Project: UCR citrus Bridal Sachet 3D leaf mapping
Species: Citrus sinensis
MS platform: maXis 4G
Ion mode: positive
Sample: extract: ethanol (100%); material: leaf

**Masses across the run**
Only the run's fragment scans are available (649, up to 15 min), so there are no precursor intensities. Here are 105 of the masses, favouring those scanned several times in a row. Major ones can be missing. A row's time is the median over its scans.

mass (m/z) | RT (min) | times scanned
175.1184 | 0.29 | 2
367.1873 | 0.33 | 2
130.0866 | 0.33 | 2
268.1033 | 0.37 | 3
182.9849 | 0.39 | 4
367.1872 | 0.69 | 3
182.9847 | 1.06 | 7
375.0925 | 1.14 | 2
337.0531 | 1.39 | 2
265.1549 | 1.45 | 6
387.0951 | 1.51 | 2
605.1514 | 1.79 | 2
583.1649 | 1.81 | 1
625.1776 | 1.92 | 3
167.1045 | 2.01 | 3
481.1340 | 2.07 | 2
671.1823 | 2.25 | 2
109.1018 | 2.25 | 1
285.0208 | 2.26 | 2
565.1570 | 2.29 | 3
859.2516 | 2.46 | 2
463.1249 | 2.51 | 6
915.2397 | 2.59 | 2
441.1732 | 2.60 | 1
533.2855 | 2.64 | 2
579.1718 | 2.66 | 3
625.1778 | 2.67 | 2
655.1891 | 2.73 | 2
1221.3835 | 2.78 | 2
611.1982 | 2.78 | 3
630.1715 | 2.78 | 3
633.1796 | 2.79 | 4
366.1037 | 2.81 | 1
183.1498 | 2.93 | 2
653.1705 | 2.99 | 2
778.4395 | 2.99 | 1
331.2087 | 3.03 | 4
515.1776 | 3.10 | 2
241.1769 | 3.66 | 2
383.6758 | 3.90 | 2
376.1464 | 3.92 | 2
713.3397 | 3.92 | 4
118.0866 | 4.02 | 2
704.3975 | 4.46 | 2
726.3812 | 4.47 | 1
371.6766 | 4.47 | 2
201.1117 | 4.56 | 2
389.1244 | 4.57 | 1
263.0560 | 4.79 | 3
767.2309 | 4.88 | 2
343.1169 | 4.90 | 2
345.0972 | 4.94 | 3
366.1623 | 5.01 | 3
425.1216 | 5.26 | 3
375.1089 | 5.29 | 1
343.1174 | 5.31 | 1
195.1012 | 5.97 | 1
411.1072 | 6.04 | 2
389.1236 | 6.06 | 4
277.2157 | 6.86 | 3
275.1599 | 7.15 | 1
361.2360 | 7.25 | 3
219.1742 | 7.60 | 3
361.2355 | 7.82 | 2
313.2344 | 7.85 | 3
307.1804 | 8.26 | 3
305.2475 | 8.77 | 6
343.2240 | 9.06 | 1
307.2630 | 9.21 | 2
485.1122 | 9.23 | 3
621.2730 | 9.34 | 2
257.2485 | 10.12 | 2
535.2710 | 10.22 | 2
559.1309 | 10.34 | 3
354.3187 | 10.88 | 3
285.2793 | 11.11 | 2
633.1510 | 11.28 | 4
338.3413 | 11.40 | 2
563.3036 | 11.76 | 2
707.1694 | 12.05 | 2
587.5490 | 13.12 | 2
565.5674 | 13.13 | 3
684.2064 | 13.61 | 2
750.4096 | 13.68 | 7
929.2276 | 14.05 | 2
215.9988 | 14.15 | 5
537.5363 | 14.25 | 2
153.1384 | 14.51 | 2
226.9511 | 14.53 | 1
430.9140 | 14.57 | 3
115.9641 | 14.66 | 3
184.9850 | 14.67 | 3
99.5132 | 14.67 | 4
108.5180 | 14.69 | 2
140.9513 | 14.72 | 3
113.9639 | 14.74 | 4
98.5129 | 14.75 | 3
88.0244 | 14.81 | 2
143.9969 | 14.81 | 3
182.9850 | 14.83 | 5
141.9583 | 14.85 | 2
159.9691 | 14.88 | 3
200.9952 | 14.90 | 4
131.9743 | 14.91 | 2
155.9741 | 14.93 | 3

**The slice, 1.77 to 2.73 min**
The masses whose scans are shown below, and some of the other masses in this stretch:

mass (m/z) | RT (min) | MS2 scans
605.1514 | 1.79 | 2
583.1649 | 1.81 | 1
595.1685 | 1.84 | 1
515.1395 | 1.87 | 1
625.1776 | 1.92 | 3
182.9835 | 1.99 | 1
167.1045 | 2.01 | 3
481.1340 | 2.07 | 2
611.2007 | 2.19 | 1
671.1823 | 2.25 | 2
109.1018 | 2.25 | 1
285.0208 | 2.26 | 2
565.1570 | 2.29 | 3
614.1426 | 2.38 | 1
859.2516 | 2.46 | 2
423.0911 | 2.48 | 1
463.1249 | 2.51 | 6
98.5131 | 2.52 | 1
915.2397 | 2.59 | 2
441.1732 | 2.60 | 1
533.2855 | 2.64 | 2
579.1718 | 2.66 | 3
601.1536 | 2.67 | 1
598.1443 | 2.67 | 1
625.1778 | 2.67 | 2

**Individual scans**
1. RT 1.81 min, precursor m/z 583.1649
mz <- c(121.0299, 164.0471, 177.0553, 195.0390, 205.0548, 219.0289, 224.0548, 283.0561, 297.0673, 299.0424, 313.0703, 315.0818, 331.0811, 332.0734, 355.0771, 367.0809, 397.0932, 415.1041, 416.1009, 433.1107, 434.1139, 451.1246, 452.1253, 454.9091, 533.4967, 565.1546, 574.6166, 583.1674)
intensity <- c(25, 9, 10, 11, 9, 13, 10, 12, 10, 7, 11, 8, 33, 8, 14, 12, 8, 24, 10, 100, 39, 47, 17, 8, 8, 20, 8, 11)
Best ion formula, uncertain: C26H31O15+. Estimated probability 0.81.
Peak assignments:
- 177.0553 C10H9O3+
- 219.0289 C11H7O5+
- 313.0703 C17H13O6+
- 331.0811 C17H15O7+
- 355.0771 C19H15O7+
- 397.0932 C14H21O13+ loss of C12H10O2
- 433.1107 C21H21O10+ loss of C5H10O5
- 451.1246 C21H23O11+ loss of C5H8O4
- 565.1546 C26H29O14+ loss of H2O
- 583.1674 precursor

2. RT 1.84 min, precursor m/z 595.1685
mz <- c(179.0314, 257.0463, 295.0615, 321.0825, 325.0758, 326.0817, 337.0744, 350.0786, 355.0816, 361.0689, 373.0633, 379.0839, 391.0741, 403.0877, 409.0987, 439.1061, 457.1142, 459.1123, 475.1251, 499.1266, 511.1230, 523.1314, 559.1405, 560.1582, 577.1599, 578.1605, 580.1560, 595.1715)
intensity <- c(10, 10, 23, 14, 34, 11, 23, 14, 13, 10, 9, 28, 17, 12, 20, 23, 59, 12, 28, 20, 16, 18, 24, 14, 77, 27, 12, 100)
Precursor loses H2O to 577.1599. Formula candidates: C31H28N2NaO9+, score 0.16. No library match.

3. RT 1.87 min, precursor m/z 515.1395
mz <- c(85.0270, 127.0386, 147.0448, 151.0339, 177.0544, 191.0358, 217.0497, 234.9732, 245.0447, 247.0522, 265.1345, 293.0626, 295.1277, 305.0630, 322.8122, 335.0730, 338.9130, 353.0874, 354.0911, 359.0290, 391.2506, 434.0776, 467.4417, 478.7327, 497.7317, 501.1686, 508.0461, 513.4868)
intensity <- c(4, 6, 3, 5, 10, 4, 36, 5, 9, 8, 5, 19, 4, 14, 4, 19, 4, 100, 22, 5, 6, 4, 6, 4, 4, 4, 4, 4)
Composition C22H27O14+; not identified further. A better scan would help confirm this. Estimated probability 0.91.
Peak assignments:
- 85.0270 C4H5O2+
- 127.0386 C6H7O3+
- 177.0544 C10H9O3+
- 217.0497 C12H9O4+
- 245.0447 C13H9O5+
- 293.0626 C14H13O7+
- 305.0630 C15H13O7+
- 335.0730 C16H15O8+ loss of C6H12O6
- 353.0874 C16H17O9+ loss of C6H10O5

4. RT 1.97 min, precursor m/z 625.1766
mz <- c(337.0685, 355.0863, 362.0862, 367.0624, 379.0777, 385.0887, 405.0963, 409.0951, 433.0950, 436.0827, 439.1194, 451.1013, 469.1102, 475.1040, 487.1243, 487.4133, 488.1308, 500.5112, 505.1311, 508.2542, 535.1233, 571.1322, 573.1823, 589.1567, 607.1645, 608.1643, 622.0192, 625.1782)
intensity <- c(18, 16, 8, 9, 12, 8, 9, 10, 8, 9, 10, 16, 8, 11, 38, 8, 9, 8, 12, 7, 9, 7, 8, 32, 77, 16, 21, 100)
Best ion formula, uncertain: C28H33O16+. Estimated probability 0.89.
Peak assignments:
- 337.0685 C19H13O6+
- 355.0863 C12H19O12+
- 367.0624 C16H15O10+
- 385.0887 C20H17O8+
- 409.0951 C15H21O13+
- 433.0950 C17H21O13+ loss of C11H12O3
- 439.1194 C20H23O11+ loss of C8H10O5
- 505.1311 C24H25O12+ loss of C4H8O4
- 571.1322 C24H27O16+ loss of C4H6
- 589.1567 C28H29O14+ loss of 2 H2O
- 607.1645 C28H31O15+ loss of H2O
- 625.1782 precursor

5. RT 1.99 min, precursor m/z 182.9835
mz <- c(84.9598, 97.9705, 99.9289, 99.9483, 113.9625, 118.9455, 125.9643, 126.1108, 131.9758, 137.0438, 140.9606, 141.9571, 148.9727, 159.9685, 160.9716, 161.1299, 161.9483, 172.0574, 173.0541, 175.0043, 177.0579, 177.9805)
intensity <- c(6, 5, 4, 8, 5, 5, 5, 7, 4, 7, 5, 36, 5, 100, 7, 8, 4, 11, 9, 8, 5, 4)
Reads as inorganic or metal-containing ion. Estimated probability 0.80.

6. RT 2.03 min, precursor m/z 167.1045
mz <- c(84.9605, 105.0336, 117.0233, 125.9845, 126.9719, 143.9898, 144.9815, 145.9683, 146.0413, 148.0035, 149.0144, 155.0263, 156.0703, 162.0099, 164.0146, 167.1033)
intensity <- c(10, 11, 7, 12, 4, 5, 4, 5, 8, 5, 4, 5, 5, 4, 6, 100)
Best ion formula, uncertain: C6H11N6+. A better scan would help confirm this.

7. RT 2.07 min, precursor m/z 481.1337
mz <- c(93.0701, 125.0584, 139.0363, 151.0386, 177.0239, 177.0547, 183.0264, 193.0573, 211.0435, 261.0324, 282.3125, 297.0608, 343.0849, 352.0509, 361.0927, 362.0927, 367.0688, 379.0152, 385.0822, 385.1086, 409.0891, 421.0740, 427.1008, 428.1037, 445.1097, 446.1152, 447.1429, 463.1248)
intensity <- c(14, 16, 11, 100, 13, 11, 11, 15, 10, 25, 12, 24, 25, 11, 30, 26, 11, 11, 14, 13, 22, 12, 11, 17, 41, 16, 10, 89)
Best ion formula, uncertain: C22H25O12+. Another ion of the same compound would help confirm this. Estimated probability 0.72.
Peak assignments:
- 93.0701 C7H9+
- 125.0584 C7H9O2+
- 151.0386 C8H7O3+
- 177.0547 C10H9O3+
- 183.0264 C8H7O5+
- 211.0435 C6H11O8+
- 297.0608 C13H13O8+ loss of C9H12O4
- 343.0849 C11H19O12+ loss of C11H6
- 361.0927 C18H17O8+ loss of C4H8O4
- 385.1086 C17H21O10+ loss of C5H4O2
- 409.0891 C22H17O8+
- 421.0740 C19H17O11+ loss of C3H8O
- 427.1008 C22H19O9+ loss of 3 H2O
- 445.1097 C22H21O10+ loss of 2 H2O
- 463.1248 C22H23O11+ loss of H2O

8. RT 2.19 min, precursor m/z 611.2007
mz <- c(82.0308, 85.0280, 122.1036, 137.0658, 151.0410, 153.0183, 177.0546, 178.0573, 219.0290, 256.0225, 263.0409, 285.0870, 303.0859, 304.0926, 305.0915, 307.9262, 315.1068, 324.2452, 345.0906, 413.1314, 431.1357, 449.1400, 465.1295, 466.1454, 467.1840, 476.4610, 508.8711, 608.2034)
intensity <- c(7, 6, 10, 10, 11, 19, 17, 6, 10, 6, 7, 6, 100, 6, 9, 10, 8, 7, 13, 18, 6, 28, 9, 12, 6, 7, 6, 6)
Likely Hesperidin, COc1ccc(C2CC(=O)c3c(O)cc(OC4OC(COC5OC(C)C(O)C(O)C5O)C(O)C(O)C4O)cc3O2)cc1O or a close isomer (C28H34O15, [M+H]+). Estimated probability 0.89.
Ranked candidates for C28H34O15 [M+H]+:
- Hesperidin, COc1ccc(C2CC(=O)c3c(O)cc(OC4OC(COC5OC(C)C(O)C(O)C5O)C(O)C(O)C4O)cc3O2)cc1O 0.21
- Clematin, COc1cc(C2CC(=O)c3c(O)cc(OC4OC(COC5OC(C)C(O)C(O)C5O)C(O)C(O)C4O)cc3O2)ccc1O 0.09
- COc1ccc(C2CC(=O)c3c(O)cc(OC4OC(C)C(O)C(O)C4OC4OC(CO)C(O)C(O)C4O)cc3O2)cc1O 0.06
- COc1cc(O)cc(C2CC(=O)c3c(O)cc(OC4OC(CO)C(O)C(O)C4OC4OC(C)C(O)C(O)C4O)cc3O2)c1 0.04
- COc1ccc(C2CC(=O)c3c(O)cc(OC4OC(CO)C(OC5OC(C)C(O)C(O)C5O)C(O)C4O)cc3O2)cc1O 0.04
- other 0.56
Peak assignments:
- 85.0280 C4H5O2+
- 153.0183 C7H5O4+
- 177.0546 C10H9O3+
- 219.0290 C11H7O5+
- 263.0409 C9H11O9+
- 303.0859 C16H15O6+
- 315.1068 C14H19O8+
- 413.1314 C15H25O13+ loss of C13H10O2
- 449.1400 C22H25O10+ loss of C6H10O5

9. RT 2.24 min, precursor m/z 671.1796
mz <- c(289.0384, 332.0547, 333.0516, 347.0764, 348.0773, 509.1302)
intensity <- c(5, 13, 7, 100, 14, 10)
Likely formula C29H34O18 ([M+H]+, ion C29H35O18+). Estimated probability 0.94. Class: Flavonoids.
Ranked candidates for C29H34O18 [M+H]+:
- COc1cc(-c2oc3cc(O)c(OC)c(O)c3c(=O)c2OC2OC(COC3OC(CO)C(O)C(O)C3O)C(O)C(O)C2O)ccc1O 0.08
- Limocitrin 3-O-sophoroside, COc1cc(-c2oc3c(OC)c(O)cc(O)c3c(=O)c2OC2OC(CO)C(O)C(O)C2OC2OC(CO)C(O)C(O)C2O)ccc1O 0.03
- COc1cc(-c2oc3c(OC)c(O)cc(O)c3c(=O)c2OC2OC(COC3OC(CO)C(O)C(O)C3O)C(O)C(O)C2O)ccc1O (in silico) 0.03
- other 0.86
Peak assignments:
- 289.0384 C7H13O12+
- 347.0764 C17H15O8+

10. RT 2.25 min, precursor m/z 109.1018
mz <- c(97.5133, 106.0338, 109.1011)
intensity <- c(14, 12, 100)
Composition C8H13+; not identified further. A better scan would help confirm this.

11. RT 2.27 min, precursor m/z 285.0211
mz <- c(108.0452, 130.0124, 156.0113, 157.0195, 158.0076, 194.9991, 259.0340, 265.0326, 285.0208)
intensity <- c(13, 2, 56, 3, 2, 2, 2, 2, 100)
Likely Sulfachloropyridazine, Nc1ccc(S(=O)(=O)Nc2ccc(Cl)nn2)cc1 (C10H9ClN4O2S, [M+H]+). Estimated probability 0.88.
Ranked candidates for C10H9ClN4O2S [M+H]+:
- Sulfachloropyridazine, Nc1ccc(S(=O)(=O)Nc2ccc(Cl)nn2)cc1 0.88
- Sulfaclozine, Nc1ccc(S(=O)(=O)Nc2cncc(Cl)n2)cc1 0.04
- other 0.08
Peak assignments:
- 108.0452 C6H6NO+ loss of C4H4ClN3OS
- 156.0113 C6H6NO2S+ loss of C4H4ClN3
- 285.0208 precursor

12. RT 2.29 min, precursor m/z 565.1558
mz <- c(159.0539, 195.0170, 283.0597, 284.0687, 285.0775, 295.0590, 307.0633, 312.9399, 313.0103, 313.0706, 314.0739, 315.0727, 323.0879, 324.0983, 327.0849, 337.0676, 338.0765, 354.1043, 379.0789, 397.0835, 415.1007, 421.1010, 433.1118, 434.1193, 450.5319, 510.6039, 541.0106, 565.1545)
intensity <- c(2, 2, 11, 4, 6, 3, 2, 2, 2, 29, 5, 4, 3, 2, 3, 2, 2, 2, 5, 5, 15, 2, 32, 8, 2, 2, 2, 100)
Likely formula C26H28O14 ([M+H]+, ion C26H29O14+). Estimated probability 0.92.
Ranked candidates for C26H28O14 [M+H]+:
- Isovitexin 2''-O-arabinoside, O=c1cc(-c2ccc(O)cc2)oc2cc(O)c(C3OC(CO)C(O)C(O)C3OC3OCC(O)C(O)C3O)c(O)c12 0.10
- O=c1cc(-c2ccc(O)cc2)oc2c(C3OC(CO)C(O)C(O)C3OC3OCC(O)C(O)C3O)c(O)cc(O)c12 0.06
- O=c1cc(-c2ccc(O)cc2)oc2c(C3OC(CO)C(O)C(O)C3OC3OC(CO)C(O)C3O)c(O)cc(O)c12 0.04
- other 0.80
Peak assignments:
- 283.0597 C16H11O5+
- 295.0590 C17H11O5+
- 307.0633 C11H15O10+
- 313.0706 C17H13O6+
- 323.0879 C19H15O5+
- 327.0849 C18H15O6+
- 337.0676 C19H13O6+
- 415.1007 C21H19O9+ loss of C5H10O5
- 433.1118 C21H21O10+ loss of C5H8O4
- 565.1545 precursor

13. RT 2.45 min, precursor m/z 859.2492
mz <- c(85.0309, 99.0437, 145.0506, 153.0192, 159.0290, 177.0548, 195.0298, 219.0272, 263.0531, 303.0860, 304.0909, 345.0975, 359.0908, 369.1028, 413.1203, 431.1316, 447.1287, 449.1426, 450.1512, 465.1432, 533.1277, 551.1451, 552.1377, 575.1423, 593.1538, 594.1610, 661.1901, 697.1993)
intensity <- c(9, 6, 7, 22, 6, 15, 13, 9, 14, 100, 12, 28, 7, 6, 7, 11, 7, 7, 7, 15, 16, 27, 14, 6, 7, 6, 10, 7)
Likely formula C37H46O23 ([M+H]+, ion C37H47O23+). Estimated probability 0.89.
Peak assignments:
- 99.0437 C5H7O2+
- 153.0192 C7H5O4+
- 159.0290 C6H7O5+
- 177.0548 C10H9O3+
- 195.0298 C9H7O5+
- 219.0272 C11H7O5+
- 263.0531 C13H11O6+
- 303.0860 C16H15O6+
- 345.0975 C18H17O7+
- 359.0908 C22H15O5+
- 369.1028 C13H21O12+
- 413.1203 C22H21O8+
- 431.1316 C22H23O9+
- 449.1426 C22H25O10+
- 551.1451 C18H31O19+
- 593.1538 C20H33O20+

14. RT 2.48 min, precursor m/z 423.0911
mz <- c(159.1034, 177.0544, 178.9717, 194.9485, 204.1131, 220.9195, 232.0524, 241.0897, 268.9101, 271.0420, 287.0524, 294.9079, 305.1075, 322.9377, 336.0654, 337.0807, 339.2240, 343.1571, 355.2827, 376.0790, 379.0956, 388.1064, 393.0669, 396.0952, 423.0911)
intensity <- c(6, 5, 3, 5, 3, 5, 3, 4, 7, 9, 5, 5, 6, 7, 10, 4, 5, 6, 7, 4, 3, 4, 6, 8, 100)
Best ion formula, uncertain: C17H20NaO11+. A better scan would help confirm this.

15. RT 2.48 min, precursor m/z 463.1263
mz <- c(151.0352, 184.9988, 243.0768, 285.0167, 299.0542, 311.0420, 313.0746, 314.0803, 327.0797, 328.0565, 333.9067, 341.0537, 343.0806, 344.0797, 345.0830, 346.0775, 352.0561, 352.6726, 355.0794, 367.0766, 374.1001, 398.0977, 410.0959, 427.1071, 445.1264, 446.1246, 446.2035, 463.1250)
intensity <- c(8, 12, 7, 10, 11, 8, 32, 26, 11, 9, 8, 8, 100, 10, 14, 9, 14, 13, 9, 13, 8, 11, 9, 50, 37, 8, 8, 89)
Composition C22H23O11+; not identified further. A better scan would help confirm this. Estimated probability 0.97.
Peak assignments:
- 299.0542 C16H11O6+ loss of C6H12O5
- 313.0746 C10H17O11+ loss of C12H6
- 343.0806 C18H15O7+ loss of C4H8O4
- 355.0794 C19H15O7+ loss of C3H8O4
- 367.0766 C20H15O7+
- 463.1250 precursor

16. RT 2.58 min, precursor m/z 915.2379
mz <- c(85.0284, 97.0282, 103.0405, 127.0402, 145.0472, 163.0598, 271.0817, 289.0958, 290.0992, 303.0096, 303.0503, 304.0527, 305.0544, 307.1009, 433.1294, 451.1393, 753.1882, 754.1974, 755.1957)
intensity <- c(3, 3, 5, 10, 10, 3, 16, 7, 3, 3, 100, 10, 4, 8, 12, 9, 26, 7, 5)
Likely formula C39H46O25 ([M+H]+, ion C39H47O25+). Estimated probability 0.88.
Peak assignments:
- 271.0817 C12H15O7+
- 303.0503 C15H11O7+
- 307.1009 C12H19O9+
- 755.1957 C33H39O20+ loss of C6H8O5

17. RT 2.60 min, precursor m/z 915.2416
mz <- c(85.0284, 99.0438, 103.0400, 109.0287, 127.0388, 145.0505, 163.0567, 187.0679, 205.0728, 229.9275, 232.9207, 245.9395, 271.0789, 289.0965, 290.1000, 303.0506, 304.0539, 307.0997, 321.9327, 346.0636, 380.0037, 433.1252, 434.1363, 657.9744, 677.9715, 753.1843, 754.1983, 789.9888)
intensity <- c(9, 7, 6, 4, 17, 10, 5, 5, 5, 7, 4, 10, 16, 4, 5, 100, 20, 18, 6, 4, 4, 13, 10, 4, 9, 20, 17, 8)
Best ion formula, uncertain: C39H47O25+. A better scan would help confirm this. Estimated probability 0.73.
Peak assignments:
- 85.0284 C4H5O2+
- 99.0438 C5H7O2+
- 103.0400 C4H7O3+
- 127.0388 C6H7O3+
- 145.0505 C6H9O4+
- 271.0789 C12H15O7+
- 303.0506 C15H11O7+
- 307.0997 C12H19O9+
- 433.1252 C25H21O7+
- 753.1843 C33H37O20+ loss of C6H10O5

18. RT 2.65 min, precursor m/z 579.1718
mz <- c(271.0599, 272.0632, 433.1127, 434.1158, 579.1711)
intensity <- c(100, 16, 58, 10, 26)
Tentatively Isorhoifolin, CC1OC(OCC2OC(Oc3cc(O)c4c(=O)cc(-c5ccc(O)cc5)oc4c3)C(O)C(O)C2O)C(O)C(O)C1O or a related isomer (C27H30O14, [M+H]+). Estimated probability 0.68.
Peak assignments:
- 271.0599 C15H11O5+
- 433.1127 C21H21O10+ loss of C6H10O4
- 579.1711 precursor

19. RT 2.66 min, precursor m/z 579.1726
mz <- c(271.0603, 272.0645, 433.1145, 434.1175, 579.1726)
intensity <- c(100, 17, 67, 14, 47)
Tentatively Isorhoifolin, CC1OC(OCC2OC(Oc3cc(O)c4c(=O)cc(-c5ccc(O)cc5)oc4c3)C(O)C(O)C2O)C(O)C(O)C1O or a related isomer (C27H30O14, [M+H]+). Estimated probability 0.68.
Peak assignments:
- 271.0603 C15H11O5+
- 433.1145 C21H21O10+ loss of C6H10O4
- 579.1726 precursor

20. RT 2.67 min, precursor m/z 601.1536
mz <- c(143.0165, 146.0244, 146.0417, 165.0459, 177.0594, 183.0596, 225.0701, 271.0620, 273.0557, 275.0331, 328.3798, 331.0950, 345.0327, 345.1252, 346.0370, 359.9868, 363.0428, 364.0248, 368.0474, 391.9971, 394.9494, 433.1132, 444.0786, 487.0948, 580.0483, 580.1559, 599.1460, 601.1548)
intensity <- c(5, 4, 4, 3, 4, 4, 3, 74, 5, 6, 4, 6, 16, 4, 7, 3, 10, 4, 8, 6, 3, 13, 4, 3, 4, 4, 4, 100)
Appears at about the same time as scan 18, and together they fit one molecule, C27H30O14, as [M+H]+ there and [M+Na]+ here. That would make the ion C27H30NaO14+.

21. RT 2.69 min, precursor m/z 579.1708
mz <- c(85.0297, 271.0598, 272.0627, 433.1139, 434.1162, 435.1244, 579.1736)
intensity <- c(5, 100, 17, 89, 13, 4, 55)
Tentatively Isorhoifolin, CC1OC(OCC2OC(Oc3cc(O)c4c(=O)cc(-c5ccc(O)cc5)oc4c3)C(O)C(O)C2O)C(O)C(O)C1O or a related isomer (C27H30O14, [M+H]+). Estimated probability 0.67.
Peak assignments:
- 271.0598 C15H11O5+
- 433.1139 C21H21O10+ loss of C6H10O4
- 579.1736 precursor

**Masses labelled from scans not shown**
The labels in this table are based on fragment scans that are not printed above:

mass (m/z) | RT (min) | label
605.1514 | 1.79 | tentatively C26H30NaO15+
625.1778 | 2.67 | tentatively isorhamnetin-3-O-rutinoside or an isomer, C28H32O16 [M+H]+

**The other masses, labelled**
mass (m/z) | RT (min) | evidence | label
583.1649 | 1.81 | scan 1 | tentatively C26H31O15+
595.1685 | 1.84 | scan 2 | unlabelled
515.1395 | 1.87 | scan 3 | probably C22H27O14+
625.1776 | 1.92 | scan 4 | tentatively C28H33O16+
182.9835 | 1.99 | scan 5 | probably an inorganic or metal-containing ion
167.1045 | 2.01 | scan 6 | tentatively C6H11N6+
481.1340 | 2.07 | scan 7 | tentatively C22H25O12+
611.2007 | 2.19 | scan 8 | likely Hesperidin or an isomer, C28H34O15 [M+H]+
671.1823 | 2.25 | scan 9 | probably C29H34O18 [M+H]+
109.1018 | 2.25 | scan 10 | probably C8H13+
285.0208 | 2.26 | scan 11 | likely Sulfachloropyridazine, C10H9ClN4O2S [M+H]+, often an added standard
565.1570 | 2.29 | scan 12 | probably C26H28O14 [M+H]+
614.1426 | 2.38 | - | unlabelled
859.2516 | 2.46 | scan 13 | probably C37H46O23 [M+H]+
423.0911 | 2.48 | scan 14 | tentatively C17H20NaO11+
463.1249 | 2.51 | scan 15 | probably C22H23O11+
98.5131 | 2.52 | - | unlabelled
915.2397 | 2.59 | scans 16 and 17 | probably C39H46O25 [M+H]+
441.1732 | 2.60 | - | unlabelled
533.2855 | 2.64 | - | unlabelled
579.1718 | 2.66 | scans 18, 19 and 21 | tentatively Isorhoifolin or an isomer, C27H30O14 [M+H]+
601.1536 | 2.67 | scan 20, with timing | probably [M+Na]+ of the molecule that gives 579.1718 (tentatively Isorhoifolin or an isomer)
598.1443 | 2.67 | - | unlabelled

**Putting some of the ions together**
- At 2.66 min, 2 masses probably come from one molecule, tentatively Isorhoifolin or an isomer (C27H30O14): 579.1718 [M+H]+ and 601.1536 [M+Na]+.